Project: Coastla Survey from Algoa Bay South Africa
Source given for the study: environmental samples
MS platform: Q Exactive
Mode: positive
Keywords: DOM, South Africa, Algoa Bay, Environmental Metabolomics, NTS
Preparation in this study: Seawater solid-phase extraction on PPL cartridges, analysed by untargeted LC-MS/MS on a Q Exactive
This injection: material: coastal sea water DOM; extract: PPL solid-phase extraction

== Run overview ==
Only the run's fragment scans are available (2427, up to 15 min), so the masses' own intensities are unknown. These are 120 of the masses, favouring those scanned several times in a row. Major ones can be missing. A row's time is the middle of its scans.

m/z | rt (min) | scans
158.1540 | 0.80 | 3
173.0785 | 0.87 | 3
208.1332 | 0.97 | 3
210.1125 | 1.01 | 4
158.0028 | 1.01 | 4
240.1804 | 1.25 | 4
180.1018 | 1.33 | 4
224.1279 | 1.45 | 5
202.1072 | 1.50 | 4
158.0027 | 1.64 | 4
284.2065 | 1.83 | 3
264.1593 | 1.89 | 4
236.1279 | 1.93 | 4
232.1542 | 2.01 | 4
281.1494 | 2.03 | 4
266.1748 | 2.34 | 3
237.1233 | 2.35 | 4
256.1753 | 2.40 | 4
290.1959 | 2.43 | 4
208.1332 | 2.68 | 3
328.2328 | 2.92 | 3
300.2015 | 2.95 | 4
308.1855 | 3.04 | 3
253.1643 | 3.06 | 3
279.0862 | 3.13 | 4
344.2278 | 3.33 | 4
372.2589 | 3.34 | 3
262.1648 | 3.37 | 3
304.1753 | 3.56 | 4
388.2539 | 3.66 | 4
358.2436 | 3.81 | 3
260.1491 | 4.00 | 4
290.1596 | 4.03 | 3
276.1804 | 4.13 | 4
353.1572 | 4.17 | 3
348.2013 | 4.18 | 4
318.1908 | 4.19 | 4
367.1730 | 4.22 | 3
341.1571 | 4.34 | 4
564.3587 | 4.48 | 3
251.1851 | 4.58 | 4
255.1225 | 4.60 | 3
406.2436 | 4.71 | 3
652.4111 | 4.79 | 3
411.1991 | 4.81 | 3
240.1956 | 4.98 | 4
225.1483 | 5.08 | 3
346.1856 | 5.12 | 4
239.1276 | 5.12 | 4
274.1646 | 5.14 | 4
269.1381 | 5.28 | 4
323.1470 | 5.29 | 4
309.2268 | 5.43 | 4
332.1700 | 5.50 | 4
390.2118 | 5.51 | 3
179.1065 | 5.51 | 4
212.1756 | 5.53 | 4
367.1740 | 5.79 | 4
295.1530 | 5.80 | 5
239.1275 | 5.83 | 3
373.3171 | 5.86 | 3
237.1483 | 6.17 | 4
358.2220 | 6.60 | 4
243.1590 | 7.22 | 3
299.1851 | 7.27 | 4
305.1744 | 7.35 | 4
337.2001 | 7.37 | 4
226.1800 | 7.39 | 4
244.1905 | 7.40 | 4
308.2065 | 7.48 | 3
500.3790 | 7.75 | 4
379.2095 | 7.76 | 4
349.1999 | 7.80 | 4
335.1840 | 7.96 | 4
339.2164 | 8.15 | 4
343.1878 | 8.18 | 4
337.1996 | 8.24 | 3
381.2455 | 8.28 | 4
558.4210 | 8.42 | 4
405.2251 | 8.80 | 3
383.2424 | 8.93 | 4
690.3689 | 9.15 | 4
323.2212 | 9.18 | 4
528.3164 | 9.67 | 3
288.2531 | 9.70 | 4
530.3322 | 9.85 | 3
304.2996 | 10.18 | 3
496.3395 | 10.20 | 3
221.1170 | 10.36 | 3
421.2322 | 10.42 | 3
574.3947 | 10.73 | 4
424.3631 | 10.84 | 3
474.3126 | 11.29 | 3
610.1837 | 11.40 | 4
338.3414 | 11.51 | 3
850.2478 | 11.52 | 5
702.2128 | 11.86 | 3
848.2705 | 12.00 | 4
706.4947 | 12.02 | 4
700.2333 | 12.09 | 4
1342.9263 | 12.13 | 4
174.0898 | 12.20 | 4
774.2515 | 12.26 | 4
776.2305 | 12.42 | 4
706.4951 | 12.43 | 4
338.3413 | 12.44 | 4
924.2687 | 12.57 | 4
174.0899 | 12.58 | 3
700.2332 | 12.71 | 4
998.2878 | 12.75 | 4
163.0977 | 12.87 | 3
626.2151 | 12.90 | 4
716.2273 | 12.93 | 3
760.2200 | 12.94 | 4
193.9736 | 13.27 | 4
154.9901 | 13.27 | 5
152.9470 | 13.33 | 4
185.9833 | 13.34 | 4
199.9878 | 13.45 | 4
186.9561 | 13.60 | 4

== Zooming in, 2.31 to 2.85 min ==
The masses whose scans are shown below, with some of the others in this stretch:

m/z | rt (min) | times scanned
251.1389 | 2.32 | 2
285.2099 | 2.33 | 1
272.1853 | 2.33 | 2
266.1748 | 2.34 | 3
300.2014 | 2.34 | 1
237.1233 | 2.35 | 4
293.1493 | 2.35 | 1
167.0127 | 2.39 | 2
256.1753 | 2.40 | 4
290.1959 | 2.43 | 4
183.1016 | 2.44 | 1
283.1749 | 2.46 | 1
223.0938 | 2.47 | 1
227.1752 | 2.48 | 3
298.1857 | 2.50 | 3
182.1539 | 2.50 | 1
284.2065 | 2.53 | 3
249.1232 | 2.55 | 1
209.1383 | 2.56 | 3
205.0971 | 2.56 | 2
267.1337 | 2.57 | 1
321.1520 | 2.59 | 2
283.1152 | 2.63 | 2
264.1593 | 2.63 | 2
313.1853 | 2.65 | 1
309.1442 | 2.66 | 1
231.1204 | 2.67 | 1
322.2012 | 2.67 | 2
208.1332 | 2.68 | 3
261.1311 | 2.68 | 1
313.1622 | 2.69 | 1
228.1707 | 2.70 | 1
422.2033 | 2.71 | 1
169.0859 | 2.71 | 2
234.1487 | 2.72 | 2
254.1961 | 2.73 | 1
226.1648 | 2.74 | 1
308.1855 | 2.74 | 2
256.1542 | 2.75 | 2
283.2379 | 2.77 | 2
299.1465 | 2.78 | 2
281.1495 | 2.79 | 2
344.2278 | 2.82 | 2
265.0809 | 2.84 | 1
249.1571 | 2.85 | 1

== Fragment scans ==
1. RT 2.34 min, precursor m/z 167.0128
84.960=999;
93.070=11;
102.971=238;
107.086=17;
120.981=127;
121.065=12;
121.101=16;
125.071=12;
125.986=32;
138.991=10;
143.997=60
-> Likely inorganic or metal-containing ion.

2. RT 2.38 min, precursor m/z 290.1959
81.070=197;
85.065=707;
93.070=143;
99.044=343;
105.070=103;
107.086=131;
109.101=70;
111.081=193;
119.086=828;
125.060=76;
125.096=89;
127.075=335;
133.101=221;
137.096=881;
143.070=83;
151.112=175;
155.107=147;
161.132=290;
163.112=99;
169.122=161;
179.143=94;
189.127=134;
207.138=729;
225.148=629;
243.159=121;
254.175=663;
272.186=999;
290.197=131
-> Composition C14H28NO5+; not identified further.
Peak assignments:
- 81.070 C6H9+
- 85.065 C5H9O+
- 93.070 C7H9+
- 99.044 C5H7O2+
- 105.070 C8H9+
- 107.086 C8H11+
- 109.101 C8H13+
- 111.081 C7H11O+
- 119.086 C9H11+
- 125.060 C7H9O2+
- 125.096 C8H13O+
- 127.075 C7H11O2+
- 133.101 C10H13+
- 137.096 C9H13O+
- 143.070 C7H11O3+
- 151.112 C10H15O+
- 155.107 C9H15O2+
- 161.132 C12H17+
- 163.112 C11H15O+
- 169.122 C10H17O2+
- 179.143 C12H19O+
- 189.127 C13H17O+
- 207.138 C13H19O2+
- 225.148 C13H21O3+
- 243.159 C13H23O4+
- 254.175 C14H24NO3+
- 272.186 C14H26NO4+
- 290.197 C14H28NO5+ precursor

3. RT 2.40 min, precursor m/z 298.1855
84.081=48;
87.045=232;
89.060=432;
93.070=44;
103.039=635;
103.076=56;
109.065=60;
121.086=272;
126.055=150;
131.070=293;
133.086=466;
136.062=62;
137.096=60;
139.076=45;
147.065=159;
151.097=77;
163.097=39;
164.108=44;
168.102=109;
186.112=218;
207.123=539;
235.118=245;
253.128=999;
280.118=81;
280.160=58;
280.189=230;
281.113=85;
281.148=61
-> Composition C12H28NO7+; not identified further.
Peak assignments:
- 87.045 C4H7O2+
- 89.060 C4H9O2+
- 93.070 C7H9+
- 103.039 C4H7O3+
- 103.076 C5H11O2+
- 109.065 C7H9O+
- 131.070 C6H11O3+
- 133.086 C6H13O3+
- 137.096 C9H13O+
- 139.076 C8H11O2+
- 147.065 C6H11O4+
- 151.097 C6H15O4+
- 164.108 C10H14NO+
- 168.102 C9H14NO2+
- 186.112 C9H16NO3+
- 207.123 C9H19O5+
- 235.118 C10H19O6+
- 253.128 C10H21O7+

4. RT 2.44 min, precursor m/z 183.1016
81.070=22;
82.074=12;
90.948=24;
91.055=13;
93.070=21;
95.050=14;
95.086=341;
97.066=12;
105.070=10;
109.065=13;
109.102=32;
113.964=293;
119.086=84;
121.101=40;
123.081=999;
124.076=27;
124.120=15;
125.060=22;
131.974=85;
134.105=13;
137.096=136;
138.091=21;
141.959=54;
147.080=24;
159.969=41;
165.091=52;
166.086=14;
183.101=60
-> Ion C10H15O3+, likely [M+H]+ of C10H14O3; structure open.
Peak assignments:
- 95.086 C7H11+
- 119.086 C9H11+
- 137.096 C9H13O+
- 165.091 C10H13O2+
- 183.101 C10H15O3+ precursor

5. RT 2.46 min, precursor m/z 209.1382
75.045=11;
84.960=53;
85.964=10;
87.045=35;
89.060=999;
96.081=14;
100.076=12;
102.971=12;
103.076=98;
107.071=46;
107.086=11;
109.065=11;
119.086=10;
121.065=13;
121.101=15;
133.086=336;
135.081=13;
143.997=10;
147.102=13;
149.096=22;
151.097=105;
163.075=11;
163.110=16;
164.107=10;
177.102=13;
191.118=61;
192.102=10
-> Ion C9H21O5+, likely [M+H]+ of C9H20O5; structure open. Likely class: Organooxygen compounds.
Peak assignments:
- 89.060 C4H9O2+
- 103.076 C5H11O2+
- 107.071 C4H11O3+
- 133.086 C6H13O3+
- 151.097 C6H15O4+

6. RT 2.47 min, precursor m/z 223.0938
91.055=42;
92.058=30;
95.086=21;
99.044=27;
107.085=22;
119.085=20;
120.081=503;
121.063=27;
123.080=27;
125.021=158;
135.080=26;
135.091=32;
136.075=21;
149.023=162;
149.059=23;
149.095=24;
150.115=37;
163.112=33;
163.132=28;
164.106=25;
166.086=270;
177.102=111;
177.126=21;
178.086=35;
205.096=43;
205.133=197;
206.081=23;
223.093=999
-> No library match. Formula: undetermined. Fragments with one fitting formula: 149.023 C8H5O3+, 120.081 C8H10N+, 99.044 C5H7O2+. Often a marker: 149.023 (phthalate), 120.081 (phenylalanine immonium); isomers are possible.

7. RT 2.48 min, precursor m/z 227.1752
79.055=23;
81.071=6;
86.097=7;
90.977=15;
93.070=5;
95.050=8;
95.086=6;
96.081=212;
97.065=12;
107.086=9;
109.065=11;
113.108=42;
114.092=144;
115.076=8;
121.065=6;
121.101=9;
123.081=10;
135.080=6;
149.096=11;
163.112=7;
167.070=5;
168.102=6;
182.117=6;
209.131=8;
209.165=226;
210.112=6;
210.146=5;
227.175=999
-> Composition C12H23N2O2+; not identified further.
Peak assignments:
- 79.055 C6H7+
- 96.081 C6H10N+
- 97.065 C6H9O+
- 109.065 C7H9O+
- 113.108 C6H13N2+
- 114.092 C6H12NO+
- 149.096 C10H13O+
- 209.165 C12H21N2O+
- 227.175 C12H23N2O2+ precursor

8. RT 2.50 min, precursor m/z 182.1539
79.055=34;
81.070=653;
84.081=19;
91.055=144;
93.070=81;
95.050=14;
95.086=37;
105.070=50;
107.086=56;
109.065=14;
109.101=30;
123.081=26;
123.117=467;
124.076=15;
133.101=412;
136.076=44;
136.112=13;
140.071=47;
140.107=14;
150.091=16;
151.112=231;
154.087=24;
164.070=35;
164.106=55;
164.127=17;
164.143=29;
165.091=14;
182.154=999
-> Composition C11H20NO+; not identified further.
Peak assignments:
- 79.055 C6H7+
- 81.070 C6H9+
- 91.055 C7H7+
- 93.070 C7H9+
- 95.086 C7H11+
- 105.070 C8H9+
- 107.086 C8H11+
- 109.101 C8H13+
- 123.117 C9H15+
- 133.101 C10H13+
- 151.112 C10H15O+
- 164.143 C11H18N+
- 182.154 C11H20NO+ precursor

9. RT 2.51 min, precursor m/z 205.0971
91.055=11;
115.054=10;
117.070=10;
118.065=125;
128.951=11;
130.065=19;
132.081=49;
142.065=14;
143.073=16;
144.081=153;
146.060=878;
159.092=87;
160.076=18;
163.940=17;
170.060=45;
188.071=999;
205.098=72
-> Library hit: Tryptophan; C11H12N2O2; [M+H]+; NC(Cc1c[nH]c2ccccc12)C(=O)O. Ambiguous: O=C(O)CNCc1c[nH]c2ccccc12 fits too.
Peak assignments:
- 91.055 C7H7+
- 115.054 C9H7+
- 117.070 C9H9+
- 118.065 C8H8N+
- 130.065 C9H8N+
- 132.081 C9H10N+
- 142.065 C10H8N+
- 144.081 C10H10N+
- 146.060 C9H8NO+
- 159.092 C10H11N2+
- 160.076 C10H10NO+
- 170.060 C11H8NO+
- 188.071 C11H10NO2+
- 205.098 C11H13N2O2+ precursor

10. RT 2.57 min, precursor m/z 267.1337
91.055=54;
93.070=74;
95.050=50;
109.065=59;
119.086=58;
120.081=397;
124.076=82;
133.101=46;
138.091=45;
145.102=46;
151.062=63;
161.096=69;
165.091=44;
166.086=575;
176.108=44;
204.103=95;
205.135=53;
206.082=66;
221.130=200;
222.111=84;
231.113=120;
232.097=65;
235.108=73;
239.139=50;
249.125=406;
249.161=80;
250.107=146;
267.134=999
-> Ion C13H19N2O4+, likely [M+H]+ of C13H18N2O4; structure open.
Peak assignments:
- 91.055 C7H7+
- 93.070 C7H9+
- 95.050 C6H7O+
- 109.065 C7H9O+
- 119.086 C9H11+
- 120.081 C8H10N+
- 124.076 C7H10NO+
- 133.101 C10H13+
- 138.091 C8H12NO+
- 145.102 C11H13+
- 161.096 C11H13O+
- 165.091 C10H13O2+
- 166.086 C9H12NO2+
- 176.108 C11H14NO+
- 204.103 C12H14NO2+
- 205.135 C12H17N2O+
- 206.082 C11H12NO3+
- 231.113 C13H15N2O2+
- 232.097 C13H14NO3+
- 235.108 C12H15N2O3+
- 239.139 C12H19N2O3+
- 249.125 C13H17N2O3+
- 267.134 C13H19N2O4+ precursor

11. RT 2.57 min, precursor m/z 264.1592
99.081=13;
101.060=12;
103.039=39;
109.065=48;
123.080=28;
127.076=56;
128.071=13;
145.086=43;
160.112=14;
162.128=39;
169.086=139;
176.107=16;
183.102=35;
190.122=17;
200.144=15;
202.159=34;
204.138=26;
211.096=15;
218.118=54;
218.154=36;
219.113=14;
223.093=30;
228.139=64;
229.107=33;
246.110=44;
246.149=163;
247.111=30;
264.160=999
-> Composition C15H22NO3+; not identified further.
Peak assignments:
- 99.081 C6H11O+
- 101.060 C5H9O2+
- 103.039 C4H7O3+
- 109.065 C7H9O+
- 127.076 C7H11O2+
- 128.071 C6H10NO2+
- 145.086 C7H13O3+
- 160.112 C11H14N+
- 162.128 C11H16N+
- 169.086 C9H13O3+
- 176.107 C11H14NO+
- 183.102 C10H15O3+
- 190.122 C12H16NO+
- 200.144 C14H18N+
- 202.159 C14H20N+
- 204.138 C13H18NO+
- 218.118 C13H16NO2+
- 218.154 C14H20NO+
- 228.139 C15H18NO+
- 246.149 C15H20NO2+
- 264.160 C15H22NO3+ precursor

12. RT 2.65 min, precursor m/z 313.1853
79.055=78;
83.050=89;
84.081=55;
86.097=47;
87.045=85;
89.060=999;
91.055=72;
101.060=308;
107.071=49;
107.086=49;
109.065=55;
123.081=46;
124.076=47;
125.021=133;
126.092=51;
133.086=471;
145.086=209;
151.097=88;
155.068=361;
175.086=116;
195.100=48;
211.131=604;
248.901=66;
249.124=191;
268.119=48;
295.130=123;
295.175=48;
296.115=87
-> Ion C13H29O8+, likely [M+H]+ of C13H28O8; structure open.
Peak assignments:
- 79.055 C6H7+
- 83.050 C5H7O+
- 87.045 C4H7O2+
- 89.060 C4H9O2+
- 91.055 C7H7+
- 101.060 C5H9O2+
- 107.071 C4H11O3+
- 107.086 C8H11+
- 109.065 C7H9O+
- 133.086 C6H13O3+
- 145.086 C7H13O3+
- 151.097 C6H15O4+

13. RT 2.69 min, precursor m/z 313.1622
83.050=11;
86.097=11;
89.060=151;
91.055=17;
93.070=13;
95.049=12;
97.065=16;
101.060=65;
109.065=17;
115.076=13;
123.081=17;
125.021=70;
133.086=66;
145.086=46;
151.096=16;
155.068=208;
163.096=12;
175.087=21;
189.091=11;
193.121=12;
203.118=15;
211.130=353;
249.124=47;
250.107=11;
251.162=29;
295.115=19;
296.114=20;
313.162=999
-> Ion C14H26NaO6+, likely [M+Na]+ of C14H26O6; structure open.
Peak assignments:
- 89.060 C4H9O2+
- 91.055 C7H7+
- 97.065 C6H9O+
- 101.060 C5H9O2+
- 109.065 C7H9O+
- 125.021 C4H6NaO3+
- 133.086 C6H13O3+
- 145.086 C7H13O3+
- 151.096 C6H15O4+
- 155.068 C6H12NaO3+
- 211.130 C10H20NaO3+
- 251.162 C13H24NaO3+
- 313.162 C14H26NaO6+ precursor

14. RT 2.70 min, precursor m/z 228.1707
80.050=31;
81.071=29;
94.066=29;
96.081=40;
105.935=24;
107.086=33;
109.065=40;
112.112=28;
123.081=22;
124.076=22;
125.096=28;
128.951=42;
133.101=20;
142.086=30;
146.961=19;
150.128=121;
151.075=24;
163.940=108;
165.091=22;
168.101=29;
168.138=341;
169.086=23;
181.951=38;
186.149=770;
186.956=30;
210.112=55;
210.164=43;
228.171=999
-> Ion formula probably C11H22N3O2+.
Peak assignments:
- 80.050 C5H6N+
- 96.081 C6H10N+
- 107.086 C8H11+
- 109.065 C7H9O+
- 150.128 C10H16N+
- 168.138 C10H18NO+
- 186.149 C10H20NO2+
- 228.171 C11H22N3O2+ precursor

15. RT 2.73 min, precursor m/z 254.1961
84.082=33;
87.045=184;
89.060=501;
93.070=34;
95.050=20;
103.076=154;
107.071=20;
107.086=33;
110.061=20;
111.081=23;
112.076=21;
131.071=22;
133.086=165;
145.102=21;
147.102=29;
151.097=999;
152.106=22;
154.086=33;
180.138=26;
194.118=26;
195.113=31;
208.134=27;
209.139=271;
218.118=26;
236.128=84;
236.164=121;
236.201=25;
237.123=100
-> Ion formula probably C11H28NO5+.
Peak assignments:
- 87.045 C4H7O2+
- 89.060 C4H9O2+
- 103.076 C5H11O2+
- 133.086 C6H13O3+
- 151.097 C6H15O4+
- 209.139 C9H21O5+

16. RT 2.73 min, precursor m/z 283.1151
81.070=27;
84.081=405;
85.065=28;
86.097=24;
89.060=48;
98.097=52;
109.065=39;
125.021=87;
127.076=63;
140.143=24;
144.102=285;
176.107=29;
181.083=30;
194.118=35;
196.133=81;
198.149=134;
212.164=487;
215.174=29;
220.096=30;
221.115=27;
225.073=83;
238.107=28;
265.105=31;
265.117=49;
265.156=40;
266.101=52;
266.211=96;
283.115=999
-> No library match. Formula: undetermined. Fragments with one fitting formula: 144.102 C7H14NO2+, 127.076 C7H11O2+, 109.065 C7H9O+, 98.097 C6H12N+, 89.060 C4H9O2+, 85.065 C5H9O+, 81.070 C6H9+.

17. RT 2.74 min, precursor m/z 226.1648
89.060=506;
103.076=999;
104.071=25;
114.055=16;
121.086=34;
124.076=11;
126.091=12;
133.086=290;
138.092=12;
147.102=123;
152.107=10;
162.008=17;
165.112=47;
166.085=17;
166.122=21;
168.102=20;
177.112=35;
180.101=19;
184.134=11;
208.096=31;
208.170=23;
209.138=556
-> [M+NH4]+ of C9H20O5, probably COCCOCCOCCOCCO. Likely class: Organooxygen compounds.
Candidates for C9H20O5 [M+NH4]+, with the chance of each:
- 71% COCCOCCOCCOCCO
- 29% none of these
Peak assignments:
- 89.060 C4H9O2+
- 103.076 C5H11O2+
- 133.086 C6H13O3+
- 147.102 C7H15O3+
- 165.112 C7H17O4+
- 209.138 C9H21O5+

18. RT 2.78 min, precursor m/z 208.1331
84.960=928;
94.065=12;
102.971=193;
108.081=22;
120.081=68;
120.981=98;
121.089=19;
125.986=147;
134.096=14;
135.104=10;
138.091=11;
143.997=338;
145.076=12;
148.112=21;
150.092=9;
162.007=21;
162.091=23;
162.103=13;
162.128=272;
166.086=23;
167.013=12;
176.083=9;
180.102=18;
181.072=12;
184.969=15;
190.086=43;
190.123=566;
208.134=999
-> Composition C12H18NO2+; not identified further. This scan alone may not settle the call.

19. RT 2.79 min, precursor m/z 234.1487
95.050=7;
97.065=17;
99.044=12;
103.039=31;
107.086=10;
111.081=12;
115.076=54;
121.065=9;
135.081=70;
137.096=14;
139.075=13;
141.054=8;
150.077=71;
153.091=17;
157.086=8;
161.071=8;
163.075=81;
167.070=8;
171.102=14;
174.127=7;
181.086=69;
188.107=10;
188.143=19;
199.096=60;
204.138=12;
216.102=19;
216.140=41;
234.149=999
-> Composition C14H20NO2+; not identified further.
Peak assignments:
- 95.050 C6H7O+
- 97.065 C6H9O+
- 99.044 C5H7O2+
- 107.086 C8H11+
- 111.081 C7H11O+
- 115.076 C6H11O2+
- 121.065 C8H9O+
- 135.081 C9H11O+
- 137.096 C9H13O+
- 139.075 C8H11O2+
- 153.091 C9H13O2+
- 163.075 C10H11O2+
- 174.127 C12H16N+
- 188.107 C12H14NO+
- 188.143 C13H18N+
- 204.138 C13H18NO+
- 216.140 C14H18NO+
- 234.149 C14H20NO2+ precursor

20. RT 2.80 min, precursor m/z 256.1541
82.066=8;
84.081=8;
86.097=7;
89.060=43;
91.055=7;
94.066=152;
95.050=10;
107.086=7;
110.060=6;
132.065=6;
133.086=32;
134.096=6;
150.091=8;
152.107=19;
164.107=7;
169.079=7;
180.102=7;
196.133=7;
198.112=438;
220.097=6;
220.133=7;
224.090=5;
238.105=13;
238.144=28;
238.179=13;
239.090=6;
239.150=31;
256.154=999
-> Composition C13H22NO4+; not identified further.
Peak assignments:
- 89.060 C4H9O2+
- 94.066 C6H8N+
- 133.086 C6H13O3+
- 152.107 C9H14NO+
- 198.112 C10H16NO3+
- 238.144 C13H20NO3+
- 256.154 C13H22NO4+ precursor

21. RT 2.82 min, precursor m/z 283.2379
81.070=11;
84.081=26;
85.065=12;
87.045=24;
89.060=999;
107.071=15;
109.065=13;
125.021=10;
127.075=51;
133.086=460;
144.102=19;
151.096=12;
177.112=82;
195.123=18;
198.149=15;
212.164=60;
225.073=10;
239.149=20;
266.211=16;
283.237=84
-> Ion formula probably C16H31N2O2+.
Peak assignments:
- 127.075 C7H11O2+
- 212.164 C12H22NO2+
- 283.237 C16H31N2O2+ precursor

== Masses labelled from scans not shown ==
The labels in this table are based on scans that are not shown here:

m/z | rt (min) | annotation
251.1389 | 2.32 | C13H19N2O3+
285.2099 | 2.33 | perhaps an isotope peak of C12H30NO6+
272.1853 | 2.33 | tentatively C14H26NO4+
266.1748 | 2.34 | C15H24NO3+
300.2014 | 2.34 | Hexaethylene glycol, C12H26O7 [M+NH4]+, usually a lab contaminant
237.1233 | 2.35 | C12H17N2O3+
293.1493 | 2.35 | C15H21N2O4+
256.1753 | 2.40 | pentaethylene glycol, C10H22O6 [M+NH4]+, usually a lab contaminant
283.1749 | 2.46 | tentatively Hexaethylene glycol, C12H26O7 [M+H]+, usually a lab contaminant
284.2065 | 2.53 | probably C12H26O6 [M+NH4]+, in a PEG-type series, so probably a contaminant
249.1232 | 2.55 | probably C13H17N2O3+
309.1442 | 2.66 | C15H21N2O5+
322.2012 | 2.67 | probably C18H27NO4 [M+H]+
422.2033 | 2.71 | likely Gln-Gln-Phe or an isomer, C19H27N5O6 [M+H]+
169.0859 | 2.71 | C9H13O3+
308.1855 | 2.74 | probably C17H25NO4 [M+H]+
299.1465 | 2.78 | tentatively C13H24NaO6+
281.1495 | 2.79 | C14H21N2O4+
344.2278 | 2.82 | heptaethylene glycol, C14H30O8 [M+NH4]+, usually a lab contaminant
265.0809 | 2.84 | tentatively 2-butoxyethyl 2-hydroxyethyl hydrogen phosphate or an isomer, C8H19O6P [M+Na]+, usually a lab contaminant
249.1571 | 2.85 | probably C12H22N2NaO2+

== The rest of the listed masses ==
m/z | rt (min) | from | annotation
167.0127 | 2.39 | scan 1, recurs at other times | probably an inorganic or metal-containing ion (perhaps background, or a peak's tail)
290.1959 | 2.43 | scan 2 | C14H28NO5+
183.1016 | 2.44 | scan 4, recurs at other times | probably C10H14O3 [M+H]+ (perhaps background, or a peak's tail)
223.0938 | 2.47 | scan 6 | unknown
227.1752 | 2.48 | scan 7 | C12H23N2O2+
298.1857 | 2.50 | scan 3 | C12H28NO7+
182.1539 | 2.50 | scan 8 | C11H20NO+
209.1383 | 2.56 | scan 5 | probably C9H20O5 [M+H]+
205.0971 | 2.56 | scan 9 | putatively Tryptophan or an isomer, C11H12N2O2 [M+H]+
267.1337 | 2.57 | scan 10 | probably C13H18N2O4 [M+H]+
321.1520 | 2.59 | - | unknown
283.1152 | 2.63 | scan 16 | unknown
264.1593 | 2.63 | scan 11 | C15H22NO3+
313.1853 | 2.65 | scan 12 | probably C13H28O8 [M+H]+
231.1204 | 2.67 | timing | probably [M+Na]+ of the molecule that gives 226.1648 (likely COCCOCCOCCOCCO), usually a lab contaminant
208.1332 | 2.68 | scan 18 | probably C12H18NO2+
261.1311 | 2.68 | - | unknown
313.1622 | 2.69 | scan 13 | probably C14H26O6 [M+Na]+
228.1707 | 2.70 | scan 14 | tentatively C11H22N3O2+
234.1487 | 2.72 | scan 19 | C14H20NO2+
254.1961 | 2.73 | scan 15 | tentatively C11H28NO5+
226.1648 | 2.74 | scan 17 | likely COCCOCCOCCOCCO, C9H20O5 [M+NH4]+, usually a lab contaminant
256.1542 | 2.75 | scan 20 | C13H22NO4+
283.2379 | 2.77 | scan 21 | tentatively C16H31N2O2+

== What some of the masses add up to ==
- At 2.74 min, 2 masses probably come from one molecule, likely COCCOCCOCCOCCO (C9H20O5), usually a lab contaminant: 226.1648 [M+NH4]+ and 231.1204 [M+Na]+.